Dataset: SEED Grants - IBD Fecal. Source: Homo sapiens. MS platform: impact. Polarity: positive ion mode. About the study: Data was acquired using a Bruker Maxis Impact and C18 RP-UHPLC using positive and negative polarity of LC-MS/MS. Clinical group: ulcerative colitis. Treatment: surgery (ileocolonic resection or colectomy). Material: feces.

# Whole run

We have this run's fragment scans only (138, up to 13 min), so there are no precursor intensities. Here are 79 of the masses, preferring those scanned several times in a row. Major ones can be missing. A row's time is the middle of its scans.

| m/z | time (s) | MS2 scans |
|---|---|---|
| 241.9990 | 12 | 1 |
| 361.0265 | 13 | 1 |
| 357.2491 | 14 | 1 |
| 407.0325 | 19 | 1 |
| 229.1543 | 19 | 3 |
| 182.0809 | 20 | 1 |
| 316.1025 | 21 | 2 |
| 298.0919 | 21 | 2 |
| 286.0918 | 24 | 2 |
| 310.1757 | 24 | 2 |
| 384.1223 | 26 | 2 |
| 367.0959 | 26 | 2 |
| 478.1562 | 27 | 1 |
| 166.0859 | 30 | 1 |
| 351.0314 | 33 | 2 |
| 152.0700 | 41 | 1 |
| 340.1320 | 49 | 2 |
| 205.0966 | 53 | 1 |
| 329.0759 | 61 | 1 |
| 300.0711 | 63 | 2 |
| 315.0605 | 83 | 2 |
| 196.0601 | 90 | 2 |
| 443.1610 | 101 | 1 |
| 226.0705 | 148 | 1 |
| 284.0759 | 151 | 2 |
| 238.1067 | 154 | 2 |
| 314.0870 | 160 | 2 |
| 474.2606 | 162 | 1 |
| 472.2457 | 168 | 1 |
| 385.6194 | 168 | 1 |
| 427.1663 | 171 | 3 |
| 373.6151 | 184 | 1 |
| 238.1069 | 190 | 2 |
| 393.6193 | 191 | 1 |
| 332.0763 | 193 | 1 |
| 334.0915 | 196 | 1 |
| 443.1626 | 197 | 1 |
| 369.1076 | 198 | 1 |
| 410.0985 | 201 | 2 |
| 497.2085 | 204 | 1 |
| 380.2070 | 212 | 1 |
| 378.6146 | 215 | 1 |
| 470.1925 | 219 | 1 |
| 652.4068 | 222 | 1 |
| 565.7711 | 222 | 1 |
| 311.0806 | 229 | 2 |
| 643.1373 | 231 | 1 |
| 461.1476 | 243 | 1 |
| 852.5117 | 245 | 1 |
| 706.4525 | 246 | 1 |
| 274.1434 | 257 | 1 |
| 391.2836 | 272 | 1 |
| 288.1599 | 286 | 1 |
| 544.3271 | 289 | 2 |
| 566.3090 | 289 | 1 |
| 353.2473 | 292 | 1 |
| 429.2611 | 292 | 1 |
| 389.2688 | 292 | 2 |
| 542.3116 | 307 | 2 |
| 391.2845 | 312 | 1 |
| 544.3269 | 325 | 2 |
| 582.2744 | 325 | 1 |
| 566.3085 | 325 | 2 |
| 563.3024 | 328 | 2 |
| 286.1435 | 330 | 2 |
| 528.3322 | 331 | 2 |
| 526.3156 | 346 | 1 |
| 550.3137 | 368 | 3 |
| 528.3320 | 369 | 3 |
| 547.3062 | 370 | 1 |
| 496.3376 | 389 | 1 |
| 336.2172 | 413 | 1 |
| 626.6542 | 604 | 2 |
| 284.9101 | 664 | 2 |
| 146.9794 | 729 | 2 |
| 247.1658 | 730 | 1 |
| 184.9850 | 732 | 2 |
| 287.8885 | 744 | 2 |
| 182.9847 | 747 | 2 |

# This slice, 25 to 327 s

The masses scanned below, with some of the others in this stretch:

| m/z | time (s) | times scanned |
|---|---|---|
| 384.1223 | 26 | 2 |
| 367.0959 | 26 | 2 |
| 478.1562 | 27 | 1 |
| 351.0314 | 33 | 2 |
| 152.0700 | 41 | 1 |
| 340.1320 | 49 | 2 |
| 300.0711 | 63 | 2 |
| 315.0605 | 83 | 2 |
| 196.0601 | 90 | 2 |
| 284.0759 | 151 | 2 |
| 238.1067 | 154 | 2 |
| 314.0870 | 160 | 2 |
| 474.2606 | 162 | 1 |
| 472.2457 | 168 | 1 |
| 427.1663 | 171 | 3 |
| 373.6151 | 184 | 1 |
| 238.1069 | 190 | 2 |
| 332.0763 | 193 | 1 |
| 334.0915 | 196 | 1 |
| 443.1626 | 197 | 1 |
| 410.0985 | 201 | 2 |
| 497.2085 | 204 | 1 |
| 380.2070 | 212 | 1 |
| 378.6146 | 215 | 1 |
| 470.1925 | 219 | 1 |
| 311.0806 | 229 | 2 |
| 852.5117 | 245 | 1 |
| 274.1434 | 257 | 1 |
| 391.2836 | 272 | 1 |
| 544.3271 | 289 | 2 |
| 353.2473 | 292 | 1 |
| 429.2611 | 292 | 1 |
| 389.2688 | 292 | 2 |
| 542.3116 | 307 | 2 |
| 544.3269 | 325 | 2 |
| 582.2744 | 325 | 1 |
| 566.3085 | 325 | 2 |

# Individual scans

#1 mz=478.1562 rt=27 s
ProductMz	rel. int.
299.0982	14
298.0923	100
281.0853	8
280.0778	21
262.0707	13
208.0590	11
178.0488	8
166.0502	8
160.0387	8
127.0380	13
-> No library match. Formula: undetermined. Losses from the precursor: C6H12O6 to 298.0923.

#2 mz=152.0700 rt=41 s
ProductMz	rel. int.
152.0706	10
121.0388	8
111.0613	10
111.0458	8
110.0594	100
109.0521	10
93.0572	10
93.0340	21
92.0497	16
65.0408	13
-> [M+H]+ of C8H9NO2, probably Acetaminophen, CC(=O)Nc1ccc(O)cc1. Estimated probability 0.89.
Peak assignments:
- 152.0706 precursor
- 110.0594 C6H8NO+ loss of C2H2O
- 93.0572 C6H7N+•
- 93.0340 C6H5O+ (piece *c1ccc(O)cc1)
- 92.0497 C6H6N+ loss of C2H4O2
Ranked candidates for C8H9NO2 [M+H]+:
- Acetaminophen, CC(=O)Nc1ccc(O)cc1: 0.89
- something else: 0.11

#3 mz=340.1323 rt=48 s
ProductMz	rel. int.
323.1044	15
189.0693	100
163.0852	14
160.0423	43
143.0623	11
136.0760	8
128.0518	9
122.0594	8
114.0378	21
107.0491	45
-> [M+H]+ of C15H21N3O4S; best candidate, uncertain: CC1(C)SC(CNC(=O)C(N)c2ccc(O)cc2)NC1C(=O)O. Estimated probability 0.62. Class: Carboxylic acids and derivatives.
Peak assignments:
- 323.1044 C15H19N2O4S+ loss of NH3
- 189.0693 C7H13N2O2S+
- 163.0852 C9H11N2O+
- 160.0423 C6H10NO2S+
- 136.0760 C8H10NO+
- 128.0518 C6H10NS+
- 122.0594 C7H8NO+
- 114.0378 C5H8NS+
- 107.0491 C7H7O+
Ranked candidates for C15H21N3O4S [M+H]+:
- CC1(C)SC(CNC(=O)C(N)c2ccc(O)cc2)NC1C(=O)O: 0.62
- something else: 0.38

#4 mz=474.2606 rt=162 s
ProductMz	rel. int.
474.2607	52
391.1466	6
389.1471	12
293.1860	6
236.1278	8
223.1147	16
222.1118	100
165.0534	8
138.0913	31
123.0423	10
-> Tentatively Di-dihydrocaffeoyl spermidine, O=C(CCc1ccc(O)c(O)c1)NCCCCNCCCNC(=O)CCc1ccc(O)c(O)c1 or a related isomer (C25H35N3O6, [M+H]+). This scan alone may not settle the call. Estimated probability 0.55.
Peak assignments:
- 474.2607 precursor
- 293.1860 C16H25N2O3+
- 236.1278 C13H18NO3+
- 222.1118 C12H16NO3+
- 165.0534 C9H9O3+
- 138.0913 C8H12NO+
- 123.0423 C5H5N3O+•
Ranked candidates for C25H35N3O6 [M+H]+:
- Di-dihydrocaffeoyl spermidine, O=C(CCc1ccc(O)c(O)c1)NCCCCNCCCNC(=O)CCc1ccc(O)c(O)c1: 0.44
- NCCCCN(CCCNC(=O)CCc1ccc(O)c(O)c1)C(=O)CCc1ccc(O)c(O)c1: 0.03
- something else: 0.53

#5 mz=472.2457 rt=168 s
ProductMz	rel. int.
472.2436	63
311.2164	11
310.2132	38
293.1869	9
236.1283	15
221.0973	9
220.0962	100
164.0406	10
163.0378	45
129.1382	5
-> [M+H]+ of C25H33N3O6; best candidate, uncertain: O=C(C=Cc1ccc(O)c(O)c1)NCCCNCCCCNC(=O)CCc1ccc(O)c(O)c1. Estimated probability 0.63. Class: Phenols.
Peak assignments:
- 472.2436 precursor
- 310.2132 C18H30O4+•
- 236.1283 C13H18NO3+
- 220.0962 C12H14NO3+
- 163.0378 C9H7O3+
- 129.1382 C7H17N2+
Ranked candidates for C25H33N3O6 [M+H]+:
- O=C(C=Cc1ccc(O)c(O)c1)NCCCNCCCCNC(=O)CCc1ccc(O)c(O)c1: 0.63
- something else: 0.37

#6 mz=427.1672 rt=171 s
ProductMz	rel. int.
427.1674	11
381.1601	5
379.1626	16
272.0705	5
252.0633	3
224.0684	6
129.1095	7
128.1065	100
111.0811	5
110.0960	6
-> Tentatively CSC1OC(C(NC(=O)C2CCC(CO)CCN2)C(C)Cl)C(O)C(O)C1O or a related isomer (C17H31ClN2O6S, [M+H]+). Estimated probability 0.50.
Peak assignments:
- 427.1674 precursor
- 381.1601 C16H30ClN2O4S+ loss of CH2O2
- 379.1626 C16H28ClN2O6+ loss of CH4S
- 272.0705 C9H19ClNO4S+
- 224.0684 C8H15ClNO4+
- 128.1065 C7H14NO+
- 110.0960 C7H12N+
Ranked candidates for C17H31ClN2O6S [M+H]+:
- CSC1OC(C(NC(=O)C2CCC(CO)CCN2)C(C)Cl)C(O)C(O)C1O: 0.14
- CSC1OC(C(NC(=O)C2CC(CCO)CCN2)C(C)Cl)C(O)C(O)C1O (in silico): 0.04
- CSC1OC(C(NC(=O)C2CC(CCCO)CN2)C(C)Cl)C(O)C(O)C1O (in silico): 0.04
- something else: 0.78

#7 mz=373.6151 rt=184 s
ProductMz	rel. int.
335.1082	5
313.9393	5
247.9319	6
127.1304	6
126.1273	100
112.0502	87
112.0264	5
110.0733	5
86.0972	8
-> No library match. Formula: undetermined. By mass alone: 126.1273 C8H16N+, 112.0502 C4H6N3O+.

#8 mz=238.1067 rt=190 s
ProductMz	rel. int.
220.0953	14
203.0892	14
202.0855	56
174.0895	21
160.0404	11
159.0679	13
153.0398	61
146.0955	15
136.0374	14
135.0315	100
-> Ion formula probably C12H16NO4+. This spectrum alone may not be enough to confirm it. Estimated probability 0.64.
Peak assignments:
- 220.0953 C12H14NO3+ loss of H2O
- 202.0855 C12H12NO2+ loss of 2 H2O
- 159.0679 C10H9NO+•
- 146.0955 C10H12N+ loss of C2H4O4
- 135.0315 C7H5NO2+•

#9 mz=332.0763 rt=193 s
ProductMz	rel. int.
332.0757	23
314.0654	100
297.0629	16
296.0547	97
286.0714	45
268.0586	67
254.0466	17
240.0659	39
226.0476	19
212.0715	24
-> Ion C16H14NO7+, likely [M+H]+ of C16H13NO7; structure open. Estimated probability 0.90.
Peak assignments:
- 332.0757 precursor
- 314.0654 C16H12NO6+ loss of H2O
- 297.0629 C16H11NO5+•
- 296.0547 C16H10NO5+ loss of 2 H2O
- 286.0714 C15H12NO5+ loss of CH2O2
- 268.0586 C15H10NO4+ loss of CH2O2 + H2O
- 240.0659 C14H10NO3+ loss of C2H4O4

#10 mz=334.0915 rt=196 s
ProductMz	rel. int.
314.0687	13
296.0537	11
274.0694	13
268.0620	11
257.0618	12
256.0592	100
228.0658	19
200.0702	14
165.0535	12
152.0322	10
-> Ion C16H16NO7+, likely [M+H]+ of C16H15NO7; structure open. Estimated probability 0.80.
Peak assignments:
- 274.0694 C14H12NO5+ loss of C2H4O2
- 256.0592 C14H10NO4+ loss of C2H6O3
- 228.0658 C13H10NO3+
- 200.0702 C12H10NO2+
- 165.0535 C9H9O3+

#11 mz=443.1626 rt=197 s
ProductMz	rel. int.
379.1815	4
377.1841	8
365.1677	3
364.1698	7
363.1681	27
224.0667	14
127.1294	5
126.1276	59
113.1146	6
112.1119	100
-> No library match. Formula candidates: C23H27N2O5S+ 0.60. Top candidate: [M+H]+ of C23H26N2O5S. If C23H27N2O5S+: assigned ions: 377.1841 C23H25N2O3+, 363.1681 C22H23N2O3+, 126.1276 C8H16N+, 112.1119 C7H14N+.

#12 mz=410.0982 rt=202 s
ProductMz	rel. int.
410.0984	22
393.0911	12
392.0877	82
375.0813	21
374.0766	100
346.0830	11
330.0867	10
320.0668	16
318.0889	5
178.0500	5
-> Ion C20H16N3O7+, likely [M+H]+ of C20H15N3O7; structure open. Estimated probability 0.97.
Peak assignments:
- 410.0984 precursor
- 392.0877 C20H14N3O6+ loss of H2O
- 374.0766 C20H12N3O5+ loss of 2 H2O
- 330.0867 C19H12N3O3+ loss of CH4O4
- 178.0500 C9H8NO3+

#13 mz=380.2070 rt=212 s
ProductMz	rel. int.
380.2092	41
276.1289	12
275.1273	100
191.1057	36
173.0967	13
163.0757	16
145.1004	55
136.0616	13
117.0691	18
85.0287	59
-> Ion C20H30NO6+, likely [M+H]+ of C20H29NO6; structure open. Estimated probability 0.93. Class: Fatty Acyls.
Peak assignments:
- 380.2092 precursor
- 275.1273 C16H19O4+
- 191.1057 C12H15O2+
- 163.0757 C10H11O2+
- 145.1004 C11H13+
- 117.0691 C9H9+
- 85.0287 C4H5O2+
Ranked candidates for C20H29NO6 [M+H]+:
- CC(Cc1ccc(C(C)C(=O)O)cc1)C(=O)OC(CC(=O)[O-])C[N+](C)(C)C (in silico): 0.12
- CC(Cc1ccc(C(C)C(=O)OC(CC(=O)[O-])C[N+](C)(C)C)cc1)C(=O)O (in silico): 0.06
- something else: 0.82

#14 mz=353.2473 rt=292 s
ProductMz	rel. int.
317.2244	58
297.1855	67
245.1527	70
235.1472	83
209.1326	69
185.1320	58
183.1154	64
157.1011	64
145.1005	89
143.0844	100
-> Composition C24H33O2+; not identified further. Estimated probability 1.00. Class: Steroids and steroid derivatives.
Peak assignments:
- 317.2244 C24H29+ loss of 2 H2O
- 245.1527 C16H21O2+
- 235.1472 C18H19+
- 209.1326 C16H17+
- 185.1320 C14H17+
- 183.1154 C14H15+
- 157.1011 C12H13+
- 145.1005 C11H13+
- 143.0844 C11H11+

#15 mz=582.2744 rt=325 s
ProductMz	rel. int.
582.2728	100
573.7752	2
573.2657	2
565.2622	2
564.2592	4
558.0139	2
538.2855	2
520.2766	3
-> Ion formula probably C30H40N5O5S+.

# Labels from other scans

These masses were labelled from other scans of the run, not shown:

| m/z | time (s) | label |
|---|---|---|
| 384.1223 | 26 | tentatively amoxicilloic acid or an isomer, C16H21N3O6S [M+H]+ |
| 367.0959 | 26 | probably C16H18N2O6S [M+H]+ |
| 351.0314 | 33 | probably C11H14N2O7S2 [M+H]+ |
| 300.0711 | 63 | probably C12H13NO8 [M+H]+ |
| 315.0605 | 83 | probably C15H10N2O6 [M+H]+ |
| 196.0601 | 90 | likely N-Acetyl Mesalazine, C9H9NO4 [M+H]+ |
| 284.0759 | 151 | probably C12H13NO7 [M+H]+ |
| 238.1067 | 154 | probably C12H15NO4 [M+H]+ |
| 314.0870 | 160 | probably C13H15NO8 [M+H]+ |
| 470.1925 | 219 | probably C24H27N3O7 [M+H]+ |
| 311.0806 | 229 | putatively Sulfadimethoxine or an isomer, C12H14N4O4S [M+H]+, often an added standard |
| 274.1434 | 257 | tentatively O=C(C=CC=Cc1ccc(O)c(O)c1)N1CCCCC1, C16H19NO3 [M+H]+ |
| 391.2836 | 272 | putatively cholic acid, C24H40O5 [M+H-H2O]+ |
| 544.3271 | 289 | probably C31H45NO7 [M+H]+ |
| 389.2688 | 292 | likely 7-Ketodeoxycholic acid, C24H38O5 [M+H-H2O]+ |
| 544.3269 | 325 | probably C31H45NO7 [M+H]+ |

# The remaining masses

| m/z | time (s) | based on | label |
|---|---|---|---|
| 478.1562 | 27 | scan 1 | unknown |
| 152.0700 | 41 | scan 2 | likely Acetaminophen, C8H9NO2 [M+H]+ |
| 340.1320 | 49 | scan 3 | tentatively CC1(C)SC(CNC(=O)C(N)c2ccc(O)cc2)NC1C(=O)O, C15H21N3O4S [M+H]+ |
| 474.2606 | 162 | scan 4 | tentatively Di-dihydrocaffeoyl spermidine or an isomer, C25H35N3O6 [M+H]+ |
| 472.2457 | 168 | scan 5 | tentatively O=C(C=Cc1ccc(O)c(O)c1)NCCCNCCCCNC(=O)CCc1ccc(O)c(O)c1, C25H33N3O6 [M+H]+ |
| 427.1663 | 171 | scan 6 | tentatively CSC1OC(C(NC(=O)C2CCC(CO)CCN2)C(C)Cl)C(O)C(O)C1O or an isomer, C17H31ClN2O6S [M+H]+ |
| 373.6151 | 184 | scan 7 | unknown |
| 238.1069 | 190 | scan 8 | tentatively C12H16NO4+ |
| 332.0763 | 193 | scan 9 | probably C16H13NO7 [M+H]+ |
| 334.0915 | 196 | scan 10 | probably C16H15NO7 [M+H]+ |
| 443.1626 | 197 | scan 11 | unknown |
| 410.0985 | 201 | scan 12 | probably C20H15N3O7 [M+H]+ |
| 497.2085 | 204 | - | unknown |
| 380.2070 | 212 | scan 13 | probably C20H29NO6 [M+H]+ |
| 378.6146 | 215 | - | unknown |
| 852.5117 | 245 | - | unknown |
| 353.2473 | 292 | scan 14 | C24H33O2+ |
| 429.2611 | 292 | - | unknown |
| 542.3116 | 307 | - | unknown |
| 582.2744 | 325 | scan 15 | tentatively C30H40N5O5S+ |
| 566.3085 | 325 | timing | probably [M+Na]+ of the molecule that gives 544.3269 (C31H45NO7) |

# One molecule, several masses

- At 325 s, 2 masses probably come from one molecule, C31H45NO7: 544.3269 [M+H]+ and 566.3085 [M+Na]+.